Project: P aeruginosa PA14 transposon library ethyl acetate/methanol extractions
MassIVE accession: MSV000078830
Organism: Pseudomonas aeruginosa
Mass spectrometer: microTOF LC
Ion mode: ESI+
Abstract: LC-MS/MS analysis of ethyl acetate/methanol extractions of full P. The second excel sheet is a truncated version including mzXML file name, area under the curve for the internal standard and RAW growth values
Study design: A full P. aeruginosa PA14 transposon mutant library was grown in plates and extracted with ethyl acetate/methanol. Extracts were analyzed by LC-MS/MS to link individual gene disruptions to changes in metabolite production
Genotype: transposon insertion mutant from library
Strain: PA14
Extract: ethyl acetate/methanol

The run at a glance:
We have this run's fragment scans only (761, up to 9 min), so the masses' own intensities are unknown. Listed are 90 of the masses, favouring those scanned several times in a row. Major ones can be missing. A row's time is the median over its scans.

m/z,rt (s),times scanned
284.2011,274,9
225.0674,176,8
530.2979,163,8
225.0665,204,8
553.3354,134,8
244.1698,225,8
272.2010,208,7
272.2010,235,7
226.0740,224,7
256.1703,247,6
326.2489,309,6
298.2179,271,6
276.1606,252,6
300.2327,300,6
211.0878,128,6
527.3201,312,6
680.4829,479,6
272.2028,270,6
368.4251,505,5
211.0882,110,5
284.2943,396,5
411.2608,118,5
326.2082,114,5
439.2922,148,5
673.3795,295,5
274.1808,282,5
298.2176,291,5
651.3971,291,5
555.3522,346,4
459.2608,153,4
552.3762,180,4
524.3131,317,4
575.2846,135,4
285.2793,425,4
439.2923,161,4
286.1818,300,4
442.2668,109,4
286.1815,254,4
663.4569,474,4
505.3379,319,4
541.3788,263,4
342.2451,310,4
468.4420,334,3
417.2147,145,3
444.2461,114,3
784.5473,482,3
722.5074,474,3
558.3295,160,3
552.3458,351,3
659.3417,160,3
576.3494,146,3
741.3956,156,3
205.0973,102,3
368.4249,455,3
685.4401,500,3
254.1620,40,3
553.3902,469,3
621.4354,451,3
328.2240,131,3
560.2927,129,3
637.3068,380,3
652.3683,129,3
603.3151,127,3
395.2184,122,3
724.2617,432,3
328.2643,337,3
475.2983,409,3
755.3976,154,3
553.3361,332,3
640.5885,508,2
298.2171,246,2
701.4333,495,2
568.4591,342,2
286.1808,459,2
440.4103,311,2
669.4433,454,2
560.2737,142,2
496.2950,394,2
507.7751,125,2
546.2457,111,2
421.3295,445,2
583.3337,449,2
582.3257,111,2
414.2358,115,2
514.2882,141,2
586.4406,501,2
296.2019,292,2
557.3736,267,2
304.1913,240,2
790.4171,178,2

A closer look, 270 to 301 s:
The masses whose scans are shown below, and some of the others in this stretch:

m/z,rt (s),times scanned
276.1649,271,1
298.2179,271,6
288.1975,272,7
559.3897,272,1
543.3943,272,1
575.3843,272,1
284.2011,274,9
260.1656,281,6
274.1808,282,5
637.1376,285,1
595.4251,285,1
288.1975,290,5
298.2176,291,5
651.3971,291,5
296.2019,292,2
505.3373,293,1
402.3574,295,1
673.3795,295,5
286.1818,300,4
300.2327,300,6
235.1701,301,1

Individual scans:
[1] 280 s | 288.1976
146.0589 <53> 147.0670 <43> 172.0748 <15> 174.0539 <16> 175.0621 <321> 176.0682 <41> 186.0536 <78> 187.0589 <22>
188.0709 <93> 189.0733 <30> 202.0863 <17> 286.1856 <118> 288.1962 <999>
Likely calcium adduct ion: CaC17H30N+. Estimated probability 0.56.

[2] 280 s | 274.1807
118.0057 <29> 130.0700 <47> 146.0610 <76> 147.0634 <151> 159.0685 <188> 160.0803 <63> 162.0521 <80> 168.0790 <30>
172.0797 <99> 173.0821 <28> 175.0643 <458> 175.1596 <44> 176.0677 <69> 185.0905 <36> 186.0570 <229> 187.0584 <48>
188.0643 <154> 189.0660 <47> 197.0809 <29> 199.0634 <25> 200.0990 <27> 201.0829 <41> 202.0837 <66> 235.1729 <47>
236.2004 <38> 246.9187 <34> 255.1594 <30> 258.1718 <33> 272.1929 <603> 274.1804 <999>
Ion formula C17H24NO2+; adduct and structure open. This scan alone may not settle the call.

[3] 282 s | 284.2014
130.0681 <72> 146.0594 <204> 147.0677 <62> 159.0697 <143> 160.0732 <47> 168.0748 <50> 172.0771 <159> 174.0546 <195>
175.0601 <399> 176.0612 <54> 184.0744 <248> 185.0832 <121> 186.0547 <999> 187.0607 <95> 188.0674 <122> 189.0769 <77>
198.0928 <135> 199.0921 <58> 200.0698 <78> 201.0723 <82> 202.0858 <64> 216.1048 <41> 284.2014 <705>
Likely calcium adduct ion: CaC13H30N3O+. Estimated probability 0.91.

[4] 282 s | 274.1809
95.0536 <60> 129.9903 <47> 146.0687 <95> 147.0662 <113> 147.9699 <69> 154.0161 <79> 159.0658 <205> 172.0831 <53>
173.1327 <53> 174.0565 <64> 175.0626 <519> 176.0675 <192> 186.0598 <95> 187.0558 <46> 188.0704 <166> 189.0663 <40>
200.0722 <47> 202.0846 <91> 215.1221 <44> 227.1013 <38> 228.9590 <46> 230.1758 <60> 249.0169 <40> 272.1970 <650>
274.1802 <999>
Tentative composition C17H24NO2+. This scan alone may not settle the call.

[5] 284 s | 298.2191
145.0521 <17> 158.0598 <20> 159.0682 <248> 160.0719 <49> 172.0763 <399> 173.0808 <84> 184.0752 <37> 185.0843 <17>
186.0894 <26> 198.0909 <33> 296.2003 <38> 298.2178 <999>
Tentatively CCCCCCCCC=CCc1cc(=O)c2ccccc2[nH]1 or a related isomer (C20H27NO, [M+H]+). Estimated probability 0.53. Likely class: Quinolines and derivatives.
Assigned peaks:
158.0598 = C10H8NO+
172.0763 = C11H10NO+
184.0752 = C12H10NO+
186.0894 = C12H12NO+
198.0909 = C13H12NO+
298.2178 = precursor

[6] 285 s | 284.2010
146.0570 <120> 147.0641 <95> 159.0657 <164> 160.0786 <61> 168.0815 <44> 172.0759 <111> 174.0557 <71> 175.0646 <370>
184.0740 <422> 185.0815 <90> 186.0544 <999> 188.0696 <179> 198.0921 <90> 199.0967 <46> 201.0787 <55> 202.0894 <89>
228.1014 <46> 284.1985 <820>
Likely calcium adduct ion: CaC13H30N3O+. Estimated probability 0.91.

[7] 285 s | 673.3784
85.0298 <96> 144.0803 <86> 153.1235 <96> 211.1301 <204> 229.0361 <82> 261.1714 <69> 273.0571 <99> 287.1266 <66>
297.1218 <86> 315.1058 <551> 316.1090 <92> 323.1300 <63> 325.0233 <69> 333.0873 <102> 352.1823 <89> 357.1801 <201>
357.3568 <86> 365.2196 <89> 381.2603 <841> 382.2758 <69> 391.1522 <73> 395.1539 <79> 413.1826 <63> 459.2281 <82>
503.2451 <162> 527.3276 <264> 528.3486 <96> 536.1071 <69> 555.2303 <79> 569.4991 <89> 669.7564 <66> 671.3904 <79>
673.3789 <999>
Tentative composition C32H58NaO13+. Estimated probability 0.58.
Structure candidates for C32H58O13 [M+Na]+, most likely first:
Rha-Rha-C10-C10, CCCCCCCC(CC(=O)O)OC(=O)CC(CCCCCCC)OC1OC(C)C(O)C(O)C1OC1OC(C)C(O)C(O)C1O (0.39)
CCCCCCCC(CC(=O)O)OC(=O)CC(CCCCCCC)OC1OC(C)C(O)C(OC2OC(C)C(O)C(O)C2O)C1O (0.04)
CCCCCC(C)C(CC(=O)O)OC(=O)CC(OC1OC(C)C(O)C(O)C1OC1OC(C)C(O)C(O)C1O)C(C)CCCCC (0.04)
none of these (0.53)
Assigned peaks:
85.0298 = C4H5O2+
153.1235 = C8H18NaO+
229.0361 = C9H9O7+
261.1714 = C13H25O5+
391.1522 = C15H28NaO10+
673.3789 = precursor

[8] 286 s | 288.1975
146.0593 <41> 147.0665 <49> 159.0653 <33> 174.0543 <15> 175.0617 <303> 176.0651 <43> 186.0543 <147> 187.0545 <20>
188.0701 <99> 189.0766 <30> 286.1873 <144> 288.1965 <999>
Likely magnesium adduct ion: MgC14H29N2ONa+. Estimated probability 0.58.

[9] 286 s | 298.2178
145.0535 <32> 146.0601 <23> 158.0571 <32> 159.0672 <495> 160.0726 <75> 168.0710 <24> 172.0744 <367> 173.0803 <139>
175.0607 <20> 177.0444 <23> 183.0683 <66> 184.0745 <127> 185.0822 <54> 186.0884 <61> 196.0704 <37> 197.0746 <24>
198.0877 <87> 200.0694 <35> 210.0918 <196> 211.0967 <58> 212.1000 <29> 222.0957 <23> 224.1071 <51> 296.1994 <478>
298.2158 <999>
Tentative composition C20H28NO+. This scan alone may not settle the call.

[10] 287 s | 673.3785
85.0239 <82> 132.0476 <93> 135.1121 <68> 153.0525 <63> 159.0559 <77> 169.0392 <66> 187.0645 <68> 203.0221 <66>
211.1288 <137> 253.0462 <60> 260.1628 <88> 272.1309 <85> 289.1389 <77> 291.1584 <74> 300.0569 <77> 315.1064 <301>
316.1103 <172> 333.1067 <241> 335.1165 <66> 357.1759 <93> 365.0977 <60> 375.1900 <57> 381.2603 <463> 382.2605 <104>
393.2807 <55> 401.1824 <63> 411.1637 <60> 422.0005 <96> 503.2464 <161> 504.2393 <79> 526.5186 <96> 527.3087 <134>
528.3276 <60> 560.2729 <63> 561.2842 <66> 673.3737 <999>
Tentative composition C32H58NaO13+. Estimated probability 0.58.
Structure candidates for C32H58O13 [M+Na]+, most likely first:
Rha-Rha-C10-C10, CCCCCCCC(CC(=O)O)OC(=O)CC(CCCCCCC)OC1OC(C)C(O)C(O)C1OC1OC(C)C(O)C(O)C1O (0.39)
CCCCCCCC(CC(=O)O)OC(=O)CC(CCCCCCC)OC1OC(C)C(O)C(OC2OC(C)C(O)C(O)C2O)C1O (0.05)
CCCCCC(C)C(CC(=O)O)OC(=O)CC(OC1OC(C)C(O)C(O)C1OC1OC(C)C(O)C(O)C1O)C(C)CCCCC (0.04)
none of these (0.52)
Assigned peaks:
85.0239 = C2H6NaO2+
211.1288 = C10H20NaO3+
289.1389 = C15H22NaO4+
335.1165 = C10H23O12+
357.1759 = C14H29O10+
393.2807 = C20H41O7+
401.1824 = C19H29O9+
411.1637 = C18H28NaO9+
527.3087 = C24H47O12+
673.3737 = precursor

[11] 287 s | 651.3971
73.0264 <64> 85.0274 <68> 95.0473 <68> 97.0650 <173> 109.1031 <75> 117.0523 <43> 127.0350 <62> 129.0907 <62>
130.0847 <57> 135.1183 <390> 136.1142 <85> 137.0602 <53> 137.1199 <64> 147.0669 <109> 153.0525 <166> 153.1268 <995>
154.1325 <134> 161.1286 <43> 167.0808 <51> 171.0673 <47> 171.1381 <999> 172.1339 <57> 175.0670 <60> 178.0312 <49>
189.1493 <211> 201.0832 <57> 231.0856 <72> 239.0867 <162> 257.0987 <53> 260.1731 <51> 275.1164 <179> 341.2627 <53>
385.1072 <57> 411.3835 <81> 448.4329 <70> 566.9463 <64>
Tentatively Rha-Rha-C10-C10, CCCCCCCC(CC(=O)O)OC(=O)CC(CCCCCCC)OC1OC(C)C(O)C(O)C1OC1OC(C)C(O)C(O)C1O or a related isomer (C32H58O13, [M+H]+). Estimated probability 0.58.
Assigned peaks:
73.0264 = C3H5O2+
85.0274 = C4H5O2+
95.0473 = C6H7O+
97.0650 = C6H9O+
129.0907 = C7H13O2+
137.0602 = C8H9O2+
153.0525 = C8H9O3+
153.1268 = C10H17O+
171.1381 = C10H19O2+
189.1493 = C10H21O3+
231.0856 = C10H15O6+
239.0867 = C19H11+
257.0987 = C12H17O6+
411.3835 = C26H51O3+

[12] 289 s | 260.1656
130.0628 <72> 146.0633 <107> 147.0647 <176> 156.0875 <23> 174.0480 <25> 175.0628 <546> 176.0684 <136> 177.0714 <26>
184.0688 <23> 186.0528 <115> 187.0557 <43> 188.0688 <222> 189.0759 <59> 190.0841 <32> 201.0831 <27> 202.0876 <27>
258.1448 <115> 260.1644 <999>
C16H22NO2+; most likely C16H21NO2 as [M+H]+. No structure assigned. This scan alone may not settle the call. Estimated probability 0.82.
Structure candidates for C16H21NO2 [M+H]+, most likely first:
2-heptyl-3-hydroxy-4(1H)-Quinolone, CCCCCCCc1nc2ccccc2c(O)c1O (0.29)
2-heptan-2-yl-3-hydroxy-1H-quinolin-4-one, CCCCCC(C)c1[nH]c2ccccc2c(=O)c1O (0.03)
none of these (0.68)
Assigned peaks:
130.0628 = C9H8N+
188.0688 = C11H10NO2+
190.0841 = C11H12NO2+
202.0876 = C12H12NO2+
260.1644 = precursor

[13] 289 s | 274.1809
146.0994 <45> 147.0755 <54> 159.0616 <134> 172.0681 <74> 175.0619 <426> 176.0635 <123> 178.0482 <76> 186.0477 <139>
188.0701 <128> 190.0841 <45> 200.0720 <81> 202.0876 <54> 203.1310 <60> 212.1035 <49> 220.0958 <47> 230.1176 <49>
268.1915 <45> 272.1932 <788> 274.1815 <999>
Tentative composition C17H24NO2+. This scan alone may not settle the call.

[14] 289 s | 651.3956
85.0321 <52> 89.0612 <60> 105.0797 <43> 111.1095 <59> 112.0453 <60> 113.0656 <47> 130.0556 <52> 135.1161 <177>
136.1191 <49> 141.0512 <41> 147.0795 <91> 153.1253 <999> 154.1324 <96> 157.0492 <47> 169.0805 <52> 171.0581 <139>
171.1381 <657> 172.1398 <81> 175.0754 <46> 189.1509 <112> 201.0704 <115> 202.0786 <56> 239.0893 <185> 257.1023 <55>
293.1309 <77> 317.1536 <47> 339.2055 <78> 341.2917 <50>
Tentatively Rha-Rha-C10-C10, CCCCCCCC(CC(=O)O)OC(=O)CC(CCCCCCC)OC1OC(C)C(O)C(O)C1OC1OC(C)C(O)C(O)C1O or a related isomer (C32H58O13, [M+H]+). Estimated probability 0.56.
Assigned peaks:
89.0612 = C4H9O2+
135.1161 = C10H15+
147.0795 = C10H11O+
153.1253 = C10H17O+
157.0492 = C7H9O4+
171.1381 = C10H19O2+
175.0754 = C11H11O2+
201.0704 = C16H9+
239.0893 = C12H15O5+
257.1023 = C12H17O6+
293.1309 = C23H17+
317.1536 = C22H21O2+

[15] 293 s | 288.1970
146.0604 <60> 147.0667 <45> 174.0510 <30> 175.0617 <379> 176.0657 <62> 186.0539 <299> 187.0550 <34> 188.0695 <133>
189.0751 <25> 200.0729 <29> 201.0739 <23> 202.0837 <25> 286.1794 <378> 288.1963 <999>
Ion formula C18H26NO2+; adduct and structure open.

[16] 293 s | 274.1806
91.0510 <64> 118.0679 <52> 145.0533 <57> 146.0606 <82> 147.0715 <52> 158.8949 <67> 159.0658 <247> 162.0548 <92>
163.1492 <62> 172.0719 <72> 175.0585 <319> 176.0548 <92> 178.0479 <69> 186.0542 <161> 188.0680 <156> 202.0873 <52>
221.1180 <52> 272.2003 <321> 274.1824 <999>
Tentative composition C17H24NO2+.

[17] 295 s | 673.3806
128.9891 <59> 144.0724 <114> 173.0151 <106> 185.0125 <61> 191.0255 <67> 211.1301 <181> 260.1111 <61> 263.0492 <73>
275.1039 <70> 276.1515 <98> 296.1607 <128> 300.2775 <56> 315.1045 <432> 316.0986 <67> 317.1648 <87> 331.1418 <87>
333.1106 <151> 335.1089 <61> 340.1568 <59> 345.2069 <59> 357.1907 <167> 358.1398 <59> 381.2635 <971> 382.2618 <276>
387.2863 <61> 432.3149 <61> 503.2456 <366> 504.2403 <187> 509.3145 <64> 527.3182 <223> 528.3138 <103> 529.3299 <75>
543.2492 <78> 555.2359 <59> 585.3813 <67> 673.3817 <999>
Appears at about the same time as scan 11, and together they fit one molecule, C32H58O13, as [M+H]+ there and [M+Na]+ here. That would make the ion C32H58NaO13+.
Structure candidates for C32H58O13 [M+Na]+, most likely first:
Rha-Rha-C10-C10, CCCCCCCC(CC(=O)O)OC(=O)CC(CCCCCCC)OC1OC(C)C(O)C(O)C1OC1OC(C)C(O)C(O)C1O (0.21)
none of these (0.79)
Assigned peaks:
345.2069 = C21H29O4+
387.2863 = C23H40NaO3+
527.3182 = C26H48NaO9+
585.3813 = C28H57O12+
673.3817 = precursor

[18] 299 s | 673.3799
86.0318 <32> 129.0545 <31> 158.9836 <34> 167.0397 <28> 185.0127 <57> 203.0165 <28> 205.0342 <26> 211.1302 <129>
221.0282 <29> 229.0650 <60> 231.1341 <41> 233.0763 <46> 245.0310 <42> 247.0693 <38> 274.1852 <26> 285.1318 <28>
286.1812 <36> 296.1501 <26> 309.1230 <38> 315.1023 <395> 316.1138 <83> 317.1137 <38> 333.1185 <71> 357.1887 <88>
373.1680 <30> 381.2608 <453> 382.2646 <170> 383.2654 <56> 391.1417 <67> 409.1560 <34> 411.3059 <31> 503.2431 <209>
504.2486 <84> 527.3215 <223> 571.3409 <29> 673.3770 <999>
Appears at about the same time as scan 11, and together they fit one molecule, C32H58O13, as [M+H]+ there and [M+Na]+ here. Tentatively Rha-Rha-C10-C10, CCCCCCCC(CC(=O)O)OC(=O)CC(CCCCCCC)OC1OC(C)C(O)C(O)C1OC1OC(C)C(O)C(O)C1O or a related isomer (C32H58O13, [M+Na]+). Estimated probability 0.63. Likely class: Fatty Acyls.
Assigned peaks:
129.0545 = C6H9O3+
205.0342 = C7H9O7+
231.1341 = C13H20NaO2+
233.0763 = C11H14NaO4+
245.0310 = C9H9O8+
333.1185 = C14H21O9+
373.1680 = C14H29O11+
391.1417 = C13H27O13+
673.3770 = precursor

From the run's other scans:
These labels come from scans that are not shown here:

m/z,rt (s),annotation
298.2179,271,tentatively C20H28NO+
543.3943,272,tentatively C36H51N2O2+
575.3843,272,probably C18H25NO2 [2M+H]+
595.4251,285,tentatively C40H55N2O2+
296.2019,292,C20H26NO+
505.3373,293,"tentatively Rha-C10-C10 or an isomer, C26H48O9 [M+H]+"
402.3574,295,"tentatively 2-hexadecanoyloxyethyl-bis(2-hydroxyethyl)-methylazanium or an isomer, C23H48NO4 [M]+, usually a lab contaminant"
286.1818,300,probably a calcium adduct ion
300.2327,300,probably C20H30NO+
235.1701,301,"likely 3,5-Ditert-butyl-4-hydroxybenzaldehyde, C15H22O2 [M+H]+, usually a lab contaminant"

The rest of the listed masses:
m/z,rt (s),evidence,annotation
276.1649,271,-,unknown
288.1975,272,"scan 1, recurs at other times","probably a calcium adduct ion (perhaps background, or a peak's tail)"
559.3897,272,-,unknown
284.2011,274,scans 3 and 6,probably a calcium adduct ion
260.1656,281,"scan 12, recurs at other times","probably C16H21NO2 [M+H]+ (perhaps background, or a peak's tail)"
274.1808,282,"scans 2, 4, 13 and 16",probably C17H24NO2+
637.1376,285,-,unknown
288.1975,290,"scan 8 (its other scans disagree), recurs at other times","probably a magnesium adduct ion (perhaps background, or a peak's tail)"
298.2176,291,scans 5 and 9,"tentatively CCCCCCCCC=CCc1cc(=O)c2ccccc2[nH]1 or an isomer, C20H27NO [M+H]+"
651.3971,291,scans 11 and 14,"tentatively Rha-Rha-C10-C10 or an isomer, C32H58O13 [M+H]+"
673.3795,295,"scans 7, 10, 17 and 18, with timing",probably [M+Na]+ of the molecule that gives 651.3971 (tentatively Rha-Rha-C10-C10 or an isomer)

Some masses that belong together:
- At 291 s, 2 masses probably come from one molecule, tentatively Rha-Rha-C10-C10 or an isomer (C32H58O13): 651.3971 [M+H]+ and 673.3795 [M+Na]+.